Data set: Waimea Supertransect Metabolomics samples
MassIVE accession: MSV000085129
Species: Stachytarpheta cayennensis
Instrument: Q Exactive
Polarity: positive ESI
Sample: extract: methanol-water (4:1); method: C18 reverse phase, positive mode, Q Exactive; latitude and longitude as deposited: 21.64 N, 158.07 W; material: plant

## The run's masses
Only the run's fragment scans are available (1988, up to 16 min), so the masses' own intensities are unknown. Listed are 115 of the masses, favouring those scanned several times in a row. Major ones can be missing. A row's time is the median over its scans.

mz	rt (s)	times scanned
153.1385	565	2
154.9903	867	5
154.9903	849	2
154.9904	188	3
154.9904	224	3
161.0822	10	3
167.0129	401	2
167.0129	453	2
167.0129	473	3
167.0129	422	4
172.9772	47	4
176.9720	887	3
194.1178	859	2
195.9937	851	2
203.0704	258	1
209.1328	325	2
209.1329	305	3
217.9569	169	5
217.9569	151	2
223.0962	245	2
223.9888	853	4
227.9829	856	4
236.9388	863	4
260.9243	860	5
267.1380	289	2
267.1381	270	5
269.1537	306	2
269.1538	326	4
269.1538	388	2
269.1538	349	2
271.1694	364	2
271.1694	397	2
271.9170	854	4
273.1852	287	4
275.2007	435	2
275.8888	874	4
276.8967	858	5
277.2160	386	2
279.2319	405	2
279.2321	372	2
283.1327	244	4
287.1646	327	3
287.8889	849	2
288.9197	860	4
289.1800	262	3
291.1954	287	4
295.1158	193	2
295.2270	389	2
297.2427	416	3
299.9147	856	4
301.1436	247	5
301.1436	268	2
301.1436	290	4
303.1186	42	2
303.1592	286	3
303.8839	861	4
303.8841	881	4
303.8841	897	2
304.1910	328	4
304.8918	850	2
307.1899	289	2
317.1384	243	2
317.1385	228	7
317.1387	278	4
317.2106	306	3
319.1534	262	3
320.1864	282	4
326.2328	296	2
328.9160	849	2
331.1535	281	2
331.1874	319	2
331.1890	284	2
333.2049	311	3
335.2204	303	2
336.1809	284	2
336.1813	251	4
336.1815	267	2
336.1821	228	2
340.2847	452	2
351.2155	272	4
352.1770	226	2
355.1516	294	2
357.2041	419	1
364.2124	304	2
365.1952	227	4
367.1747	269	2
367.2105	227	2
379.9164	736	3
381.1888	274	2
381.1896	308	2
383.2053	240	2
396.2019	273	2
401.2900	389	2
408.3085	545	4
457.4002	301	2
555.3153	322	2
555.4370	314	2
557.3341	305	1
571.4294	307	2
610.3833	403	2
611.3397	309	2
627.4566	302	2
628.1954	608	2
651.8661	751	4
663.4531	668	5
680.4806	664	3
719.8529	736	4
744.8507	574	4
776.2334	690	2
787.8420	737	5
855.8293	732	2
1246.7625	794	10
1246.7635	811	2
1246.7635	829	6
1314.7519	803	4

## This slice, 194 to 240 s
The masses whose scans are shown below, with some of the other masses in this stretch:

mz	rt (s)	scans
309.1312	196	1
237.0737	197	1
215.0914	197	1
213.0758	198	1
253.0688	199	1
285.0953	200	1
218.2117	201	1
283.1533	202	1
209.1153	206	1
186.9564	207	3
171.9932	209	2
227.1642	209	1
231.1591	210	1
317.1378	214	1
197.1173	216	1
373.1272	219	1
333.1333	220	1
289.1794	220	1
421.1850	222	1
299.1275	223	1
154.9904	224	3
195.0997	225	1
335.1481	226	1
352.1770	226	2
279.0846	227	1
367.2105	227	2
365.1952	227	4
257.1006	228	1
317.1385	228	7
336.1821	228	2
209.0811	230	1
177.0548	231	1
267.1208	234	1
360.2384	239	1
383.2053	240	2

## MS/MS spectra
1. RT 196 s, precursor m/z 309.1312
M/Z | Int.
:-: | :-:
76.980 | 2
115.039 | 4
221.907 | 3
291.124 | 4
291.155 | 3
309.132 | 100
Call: Ion formula probably C14H22NaO6+. A better scan would help confirm this.

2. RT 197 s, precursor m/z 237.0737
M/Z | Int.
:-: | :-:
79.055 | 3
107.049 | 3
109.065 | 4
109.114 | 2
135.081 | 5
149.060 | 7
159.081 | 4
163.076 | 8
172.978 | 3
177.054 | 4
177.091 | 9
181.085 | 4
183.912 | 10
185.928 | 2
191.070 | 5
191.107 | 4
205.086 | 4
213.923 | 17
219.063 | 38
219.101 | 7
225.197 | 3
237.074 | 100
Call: Likely formula C10H14O5 ([M+Na]+, ion C10H14NaO5+).

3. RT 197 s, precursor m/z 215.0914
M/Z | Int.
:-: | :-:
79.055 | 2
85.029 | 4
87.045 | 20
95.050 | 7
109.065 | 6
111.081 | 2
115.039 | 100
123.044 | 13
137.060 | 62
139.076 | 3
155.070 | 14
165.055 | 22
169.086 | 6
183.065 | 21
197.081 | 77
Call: Appears at about the same time as scan 2, and the two masses fit one molecule, C10H14O5, as [M+Na]+ there and [M+H]+ here. That would make the ion C10H15O5+.
Peaks:
  m/z 197.081 C10H13O4+ (loss of H2O)
  m/z 183.065 C9H11O4+ (loss of CH4O)
  m/z 169.086 C9H13O3+ (loss of CH2O2)
  m/z 165.055 C9H9O3+
  m/z 155.070 C8H11O3+ (loss of C2H4O2)
  m/z 137.060 C8H9O2+ (loss of C2H6O3)
  m/z 123.044 C7H7O2+ (loss of C3H8O3)
  m/z 115.039 C5H7O3+
  m/z 109.065 C7H9O+
  m/z 95.050 C6H7O+
  m/z 87.045 C4H7O2+

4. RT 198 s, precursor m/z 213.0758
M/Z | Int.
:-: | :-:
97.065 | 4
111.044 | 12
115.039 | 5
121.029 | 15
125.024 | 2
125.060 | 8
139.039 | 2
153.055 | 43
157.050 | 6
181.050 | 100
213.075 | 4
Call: Likely formula C10H12O5 ([M+H]+, ion C10H13O5+).
Peaks:
  m/z 213.075 C10H13O5+ precursor
  m/z 181.050 C9H9O4+ (loss of CH4O)
  m/z 157.050 C7H9O4+ (loss of C3H4O)
  m/z 153.055 C8H9O3+ (loss of C2H4O2)
  m/z 125.060 C7H9O2+ (loss of C3H4O3)
  m/z 121.029 C7H5O2+ (loss of C3H8O3)
  m/z 115.039 C5H7O3+ (loss of C5H6O2)
  m/z 111.044 C6H7O2+

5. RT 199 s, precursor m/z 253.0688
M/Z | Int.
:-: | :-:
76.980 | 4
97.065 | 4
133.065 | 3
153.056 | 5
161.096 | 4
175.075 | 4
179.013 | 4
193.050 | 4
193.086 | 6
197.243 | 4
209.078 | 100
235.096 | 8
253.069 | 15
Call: Likely formula C10H14O6 ([M+Na]+, ion C10H14NaO6+).
Possible structures for C10H14O6 [M+Na]+ (probability):
  15% 3,8-dioxodecanedioic acid, O=C(O)CC(=O)CCCCC(=O)CC(=O)O
  85% other
Peaks:
  m/z 253.069 C10H14NaO6+ precursor
  m/z 209.078 C9H14NaO4+ (loss of CO2)
  m/z 193.050 C10H9O4+
  m/z 153.056 C8H9O3+

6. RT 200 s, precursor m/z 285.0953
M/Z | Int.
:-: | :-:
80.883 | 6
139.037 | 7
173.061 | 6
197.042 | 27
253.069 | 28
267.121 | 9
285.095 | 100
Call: Ion formula probably C11H18NaO7+. A better scan would help confirm this.
Peaks:
  m/z 285.095 C11H18NaO7+ precursor
  m/z 253.069 C10H14NaO6+ (loss of CH4O)
  m/z 197.042 C7H10NaO5+ (loss of C4H8O2)
  m/z 139.037 C5H8NaO3+

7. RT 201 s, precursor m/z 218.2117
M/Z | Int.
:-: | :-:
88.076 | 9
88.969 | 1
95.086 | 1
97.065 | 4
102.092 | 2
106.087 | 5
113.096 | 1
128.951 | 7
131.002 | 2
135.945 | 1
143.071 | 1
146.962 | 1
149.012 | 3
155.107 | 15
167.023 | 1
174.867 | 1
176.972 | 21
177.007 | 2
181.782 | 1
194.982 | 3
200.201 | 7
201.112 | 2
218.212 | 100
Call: Composition C12H28NO2+; not identified further.

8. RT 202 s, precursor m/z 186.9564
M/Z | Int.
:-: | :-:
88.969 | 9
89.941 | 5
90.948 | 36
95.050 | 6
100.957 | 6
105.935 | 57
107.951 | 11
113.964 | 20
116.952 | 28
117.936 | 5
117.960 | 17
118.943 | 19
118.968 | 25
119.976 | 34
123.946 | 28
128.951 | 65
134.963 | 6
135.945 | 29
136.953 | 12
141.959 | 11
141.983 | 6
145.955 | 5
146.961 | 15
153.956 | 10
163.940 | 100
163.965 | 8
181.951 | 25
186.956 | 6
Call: Likely inorganic or metal-containing ion.

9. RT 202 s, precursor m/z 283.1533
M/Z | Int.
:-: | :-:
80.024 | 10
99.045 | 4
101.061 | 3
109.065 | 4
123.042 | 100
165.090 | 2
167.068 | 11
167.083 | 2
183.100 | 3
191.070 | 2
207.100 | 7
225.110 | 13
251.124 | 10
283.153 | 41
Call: Ion formula probably C13H24NaO5+.
Peaks:
  m/z 283.153 C13H24NaO5+ precursor
  m/z 225.110 C10H18NaO4+ (loss of C3H6O)
  m/z 207.100 C10H16NaO3+ (loss of C3H8O2)
  m/z 167.068 C7H12NaO3+
  m/z 123.042 C5H8NaO2+
  m/z 109.065 C7H9O+

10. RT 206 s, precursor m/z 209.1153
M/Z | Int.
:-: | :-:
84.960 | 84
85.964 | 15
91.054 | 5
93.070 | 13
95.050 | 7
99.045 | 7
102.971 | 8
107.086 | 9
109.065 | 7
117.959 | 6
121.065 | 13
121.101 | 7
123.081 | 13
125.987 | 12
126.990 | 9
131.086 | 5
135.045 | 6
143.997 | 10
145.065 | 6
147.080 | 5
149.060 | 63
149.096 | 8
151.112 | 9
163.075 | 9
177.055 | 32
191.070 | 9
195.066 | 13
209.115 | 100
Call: Ion formula probably C10H18NaO3+. The call may need more than this one scan. Much of the strong signal is not assigned to this ion.

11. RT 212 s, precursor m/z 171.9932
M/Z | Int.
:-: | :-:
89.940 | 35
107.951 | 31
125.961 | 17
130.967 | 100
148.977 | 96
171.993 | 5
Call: Likely inorganic or metal-containing ion.

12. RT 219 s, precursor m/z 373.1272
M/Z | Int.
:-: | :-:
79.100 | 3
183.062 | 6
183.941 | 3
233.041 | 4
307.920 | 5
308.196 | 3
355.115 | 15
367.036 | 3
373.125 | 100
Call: Likely formula C18H22O7 ([M+Na]+, ion C18H22NaO7+). Another ion of the same compound would help confirm this.
Peaks:
  m/z 373.125 C18H22NaO7+ precursor
  m/z 355.115 C18H20NaO6+ (loss of H2O)
  m/z 183.062 C7H12NaO4+

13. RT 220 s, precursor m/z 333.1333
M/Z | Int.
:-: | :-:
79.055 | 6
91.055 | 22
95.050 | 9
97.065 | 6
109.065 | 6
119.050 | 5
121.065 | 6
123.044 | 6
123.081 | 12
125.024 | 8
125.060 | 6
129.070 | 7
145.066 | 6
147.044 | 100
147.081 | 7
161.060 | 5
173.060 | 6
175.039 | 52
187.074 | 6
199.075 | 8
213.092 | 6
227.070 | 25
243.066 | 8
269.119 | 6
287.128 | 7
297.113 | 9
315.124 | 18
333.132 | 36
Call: Composition C18H21O6+; not identified further.
Peaks:
  m/z 333.132 C18H21O6+ precursor
  m/z 315.124 C18H19O5+ (loss of H2O)
  m/z 297.113 C18H17O4+ (loss of 2 H2O)
  m/z 287.128 C17H19O4+ (loss of CH2O2)
  m/z 269.119 C17H17O3+ (loss of CH2O2 + H2O)
  m/z 243.066 C14H11O4+ (loss of C4H10O2)
  m/z 227.070 C14H11O3+
  m/z 213.092 C14H13O2+
  m/z 199.075 C13H11O2+
  m/z 175.039 C10H7O3+
  m/z 173.060 C11H9O2+
  m/z 161.060 C10H9O2+
  m/z 147.081 C10H11O+
  m/z 147.044 C9H7O2+
  m/z 145.066 C10H9O+
  m/z 129.070 C10H9+
  m/z 125.060 C7H9O2+
  m/z 125.024 C6H5O3+
  m/z 123.081 C8H11O+
  m/z 123.044 C7H7O2+
  m/z 121.065 C8H9O+
  m/z 119.050 C8H7O+
  m/z 109.065 C7H9O+
  m/z 97.065 C6H9O+
  m/z 95.050 C6H7O+
  m/z 91.055 C7H7+
  m/z 79.055 C6H7+

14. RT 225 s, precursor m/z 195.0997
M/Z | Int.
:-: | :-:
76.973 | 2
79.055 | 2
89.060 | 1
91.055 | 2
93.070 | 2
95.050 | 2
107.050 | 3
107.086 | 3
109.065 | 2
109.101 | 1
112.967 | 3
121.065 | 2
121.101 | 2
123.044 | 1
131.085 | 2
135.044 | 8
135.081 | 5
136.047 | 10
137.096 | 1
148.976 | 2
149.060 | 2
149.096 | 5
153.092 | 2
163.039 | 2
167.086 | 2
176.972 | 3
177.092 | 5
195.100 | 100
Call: Ion formula probably C9H16NaO3+. The call may need more than this one scan.

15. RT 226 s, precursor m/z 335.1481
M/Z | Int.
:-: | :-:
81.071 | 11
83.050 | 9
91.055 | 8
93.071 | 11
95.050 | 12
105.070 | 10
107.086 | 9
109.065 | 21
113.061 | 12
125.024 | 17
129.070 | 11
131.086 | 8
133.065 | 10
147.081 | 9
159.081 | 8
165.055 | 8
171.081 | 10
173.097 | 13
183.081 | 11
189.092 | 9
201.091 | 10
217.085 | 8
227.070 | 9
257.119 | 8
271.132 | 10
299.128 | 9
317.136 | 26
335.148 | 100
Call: Composition C18H23O6+; not identified further. A better scan would help confirm this.
Peaks:
  m/z 335.148 C18H23O6+ precursor
  m/z 299.128 C18H19O4+ (loss of 2 H2O)
  m/z 257.119 C16H17O3+ (loss of C2H6O3)
  m/z 201.091 C13H13O2+
  m/z 189.092 C12H13O2+
  m/z 183.081 C13H11O+
  m/z 173.097 C12H13O+
  m/z 171.081 C12H11O+
  m/z 165.055 C9H9O3+
  m/z 159.081 C11H11O+
  m/z 147.081 C10H11O+
  m/z 133.065 C9H9O+
  m/z 131.086 C10H11+
  m/z 129.070 C10H9+
  m/z 125.024 C6H5O3+
  m/z 113.061 C6H9O2+
  m/z 109.065 C7H9O+
  m/z 107.086 C8H11+
  m/z 105.070 C8H9+
  m/z 95.050 C6H7O+
  m/z 93.071 C7H9+
  m/z 91.055 C7H7+
  m/z 83.050 C5H7O+
  m/z 81.071 C6H9+

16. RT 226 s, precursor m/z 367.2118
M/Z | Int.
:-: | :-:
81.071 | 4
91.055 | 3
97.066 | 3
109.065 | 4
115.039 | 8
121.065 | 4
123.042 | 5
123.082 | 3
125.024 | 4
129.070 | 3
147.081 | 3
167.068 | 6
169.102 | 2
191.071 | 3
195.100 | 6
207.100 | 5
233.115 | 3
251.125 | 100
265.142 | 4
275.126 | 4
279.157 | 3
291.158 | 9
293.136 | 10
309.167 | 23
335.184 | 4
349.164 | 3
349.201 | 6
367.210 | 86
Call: Likely formula C18H32O6 ([M+Na]+, ion C18H32NaO6+).
Peaks:
  m/z 367.210 C18H32NaO6+ precursor
  m/z 349.201 C18H30NaO5+ (loss of H2O)
  m/z 309.167 C15H26NaO5+ (loss of C3H6O)
  m/z 293.136 C14H22NaO5+ (loss of C4H10O)
  m/z 291.158 C15H24NaO4+ (loss of C3H8O2)
  m/z 251.125 C12H20NaO4+
  m/z 207.100 C10H16NaO3+
  m/z 195.100 C9H16NaO3+
  m/z 167.068 C7H12NaO3+
  m/z 125.024 C6H5O3+
  m/z 123.042 C5H8NaO2+
  m/z 121.065 C8H9O+
  m/z 115.039 C5H7O3+
  m/z 81.071 C6H9+

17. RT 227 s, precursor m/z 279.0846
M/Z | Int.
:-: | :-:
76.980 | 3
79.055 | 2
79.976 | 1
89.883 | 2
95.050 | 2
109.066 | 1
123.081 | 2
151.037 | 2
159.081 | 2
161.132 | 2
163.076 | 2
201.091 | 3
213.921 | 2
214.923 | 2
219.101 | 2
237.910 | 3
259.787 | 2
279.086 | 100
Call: Ion formula probably C12H16NaO6+. A better scan would help confirm this.

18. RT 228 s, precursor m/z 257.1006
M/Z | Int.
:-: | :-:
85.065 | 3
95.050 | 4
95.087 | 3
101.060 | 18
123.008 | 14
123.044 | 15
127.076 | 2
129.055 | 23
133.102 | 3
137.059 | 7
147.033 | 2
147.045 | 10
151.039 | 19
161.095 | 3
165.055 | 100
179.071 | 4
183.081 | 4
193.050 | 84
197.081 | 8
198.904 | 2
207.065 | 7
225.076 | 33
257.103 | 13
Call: Likely formula C12H16O6 ([M+H]+, ion C12H17O6+).
Peaks:
  m/z 257.103 C12H17O6+ precursor
  m/z 225.076 C11H13O5+ (loss of CH4O)
  m/z 207.065 C11H11O4+
  m/z 197.081 C10H13O4+ (loss of C2H4O2)
  m/z 193.050 C10H9O4+
  m/z 179.071 C10H11O3+ (loss of C2H6O3)
  m/z 165.055 C9H9O3+ (loss of C3H8O3)
  m/z 151.039 C8H7O3+
  m/z 147.045 C9H7O2+
  m/z 137.059 C8H9O2+
  m/z 129.055 C6H9O3+
  m/z 123.044 C7H7O2+
  m/z 101.060 C5H9O2+
  m/z 95.050 C6H7O+

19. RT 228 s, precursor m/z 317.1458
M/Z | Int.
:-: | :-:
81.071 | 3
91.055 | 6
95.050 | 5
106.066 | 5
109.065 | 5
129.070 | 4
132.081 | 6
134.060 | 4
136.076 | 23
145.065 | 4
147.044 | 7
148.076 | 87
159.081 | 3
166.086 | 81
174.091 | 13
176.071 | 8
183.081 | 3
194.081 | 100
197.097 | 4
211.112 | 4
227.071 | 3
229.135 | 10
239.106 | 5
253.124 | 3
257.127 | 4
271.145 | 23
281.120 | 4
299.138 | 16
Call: Candidate ion formulas, none certain: C12H21N4O6+, score 0.59. The first would be C12H20N4O6 as [M+H]+. Under C12H21N4O6+: peaks explained: 194.081 C10H12NO3+, 176.071 C10H10NO2+, 174.091 C11H12NO+, 166.086 C9H12NO2+, 148.076 C9H10NO+, 147.044 C9H7O2+, 136.076 C8H10NO+, 134.060 C8H8NO+, 132.081 C9H10N+, 109.065 C7H9O+, 106.066 C7H8N+, 95.050 C6H7O+, 91.055 C7H7+. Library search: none.

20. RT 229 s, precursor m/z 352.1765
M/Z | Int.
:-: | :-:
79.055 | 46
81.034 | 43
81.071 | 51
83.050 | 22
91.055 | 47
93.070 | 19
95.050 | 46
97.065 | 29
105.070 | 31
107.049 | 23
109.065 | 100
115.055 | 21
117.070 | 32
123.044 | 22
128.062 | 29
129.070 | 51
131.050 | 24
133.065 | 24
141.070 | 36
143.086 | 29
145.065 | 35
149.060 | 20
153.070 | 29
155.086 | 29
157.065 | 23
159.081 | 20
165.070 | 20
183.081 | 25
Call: Likely formula C18H22O6 ([M+NH4]+, ion C18H26NO6+).
Peaks:
  m/z 183.081 C13H11O+
  m/z 165.070 C13H9+
  m/z 159.081 C11H11O+
  m/z 157.065 C11H9O+
  m/z 155.086 C12H11+
  m/z 153.070 C12H9+
  m/z 149.060 C9H9O2+
  m/z 145.065 C10H9O+
  m/z 143.086 C11H11+
  m/z 141.070 C11H9+
  m/z 133.065 C9H9O+
  m/z 131.050 C9H7O+
  m/z 129.070 C10H9+
  m/z 128.062 C10H8+•
  m/z 123.044 C7H7O2+
  m/z 117.070 C9H9+
  m/z 115.055 C9H7+
  m/z 109.065 C7H9O+
  m/z 107.049 C7H7O+
  m/z 105.070 C8H9+
  m/z 97.065 C6H9O+
  m/z 95.050 C6H7O+
  m/z 93.070 C7H9+
  m/z 91.055 C7H7+
  m/z 83.050 C5H7O+
  m/z 81.071 C6H9+
  m/z 81.034 C5H5O+
  m/z 79.055 C6H7+

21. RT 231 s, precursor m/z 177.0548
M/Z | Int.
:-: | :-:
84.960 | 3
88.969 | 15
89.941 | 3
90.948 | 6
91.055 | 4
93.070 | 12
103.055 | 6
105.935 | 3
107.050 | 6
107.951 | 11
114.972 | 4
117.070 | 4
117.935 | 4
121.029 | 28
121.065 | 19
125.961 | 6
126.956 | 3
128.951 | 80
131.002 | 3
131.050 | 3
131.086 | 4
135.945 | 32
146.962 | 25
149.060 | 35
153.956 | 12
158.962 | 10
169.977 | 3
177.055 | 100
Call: Ion formula probably C10H9O3+.

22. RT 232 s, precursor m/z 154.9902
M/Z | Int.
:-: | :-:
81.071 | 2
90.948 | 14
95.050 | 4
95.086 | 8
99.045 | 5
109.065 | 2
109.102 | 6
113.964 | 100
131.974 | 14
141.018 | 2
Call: Probably not a sample metabolite as such: iron adduct ion, FeC4H7N2O+.

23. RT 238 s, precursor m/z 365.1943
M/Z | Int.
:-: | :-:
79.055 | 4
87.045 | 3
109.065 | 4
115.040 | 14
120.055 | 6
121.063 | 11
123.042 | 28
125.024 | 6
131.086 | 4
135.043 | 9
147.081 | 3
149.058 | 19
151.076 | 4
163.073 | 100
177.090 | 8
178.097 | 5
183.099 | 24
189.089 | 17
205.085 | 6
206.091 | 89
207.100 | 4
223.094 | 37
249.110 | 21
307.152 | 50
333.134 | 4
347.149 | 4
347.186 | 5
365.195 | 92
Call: Low-mass fragments fit 115.040 C5H7O3+. Candidate ion formulas, none certain: C18H30NaO6+, score 0.23. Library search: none.

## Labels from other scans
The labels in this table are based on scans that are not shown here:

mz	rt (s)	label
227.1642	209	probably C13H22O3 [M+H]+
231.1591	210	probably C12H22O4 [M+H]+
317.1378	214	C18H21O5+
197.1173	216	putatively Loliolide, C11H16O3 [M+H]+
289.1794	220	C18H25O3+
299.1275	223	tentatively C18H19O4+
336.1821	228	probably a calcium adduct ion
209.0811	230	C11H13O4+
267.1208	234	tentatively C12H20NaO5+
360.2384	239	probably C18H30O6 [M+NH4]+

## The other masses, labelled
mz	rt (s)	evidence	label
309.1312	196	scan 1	tentatively C14H22NaO6+
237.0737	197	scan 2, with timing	probably [M+Na]+ of the molecule that gives 215.0914 (C10H14O5)
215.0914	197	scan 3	probably C10H14O5 [M+H]+
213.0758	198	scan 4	probably C10H12O5 [M+H]+
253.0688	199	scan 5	probably C10H14O6 [M+Na]+
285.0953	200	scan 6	tentatively C11H18NaO7+
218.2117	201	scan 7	probably C12H28NO2+
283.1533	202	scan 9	tentatively C13H24NaO5+
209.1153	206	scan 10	tentatively C10H18NaO3+ (the spectrum may be mixed)
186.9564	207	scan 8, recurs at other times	probably an inorganic or metal-containing ion (perhaps background, or a peak's tail)
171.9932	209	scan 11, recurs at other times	probably an inorganic or metal-containing ion (perhaps background, or a peak's tail)
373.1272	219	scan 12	probably C18H22O7 [M+Na]+
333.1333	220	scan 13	C18H21O6+
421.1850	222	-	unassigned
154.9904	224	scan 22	probably an iron adduct ion
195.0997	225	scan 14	tentatively C9H16NaO3+
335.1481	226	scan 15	probably C18H23O6+
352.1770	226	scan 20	probably C18H22O6 [M+NH4]+
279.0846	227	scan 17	tentatively C12H16NaO6+
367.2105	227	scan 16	probably C18H32O6 [M+Na]+
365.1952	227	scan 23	unassigned
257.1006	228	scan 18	probably C12H16O6 [M+H]+
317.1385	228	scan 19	unassigned
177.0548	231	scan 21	tentatively C10H9O3+
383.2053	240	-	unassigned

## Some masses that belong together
- At 197 s, 2 masses probably come from one molecule, C10H14O5: 215.0914 [M+H]+ and 237.0737 [M+Na]+.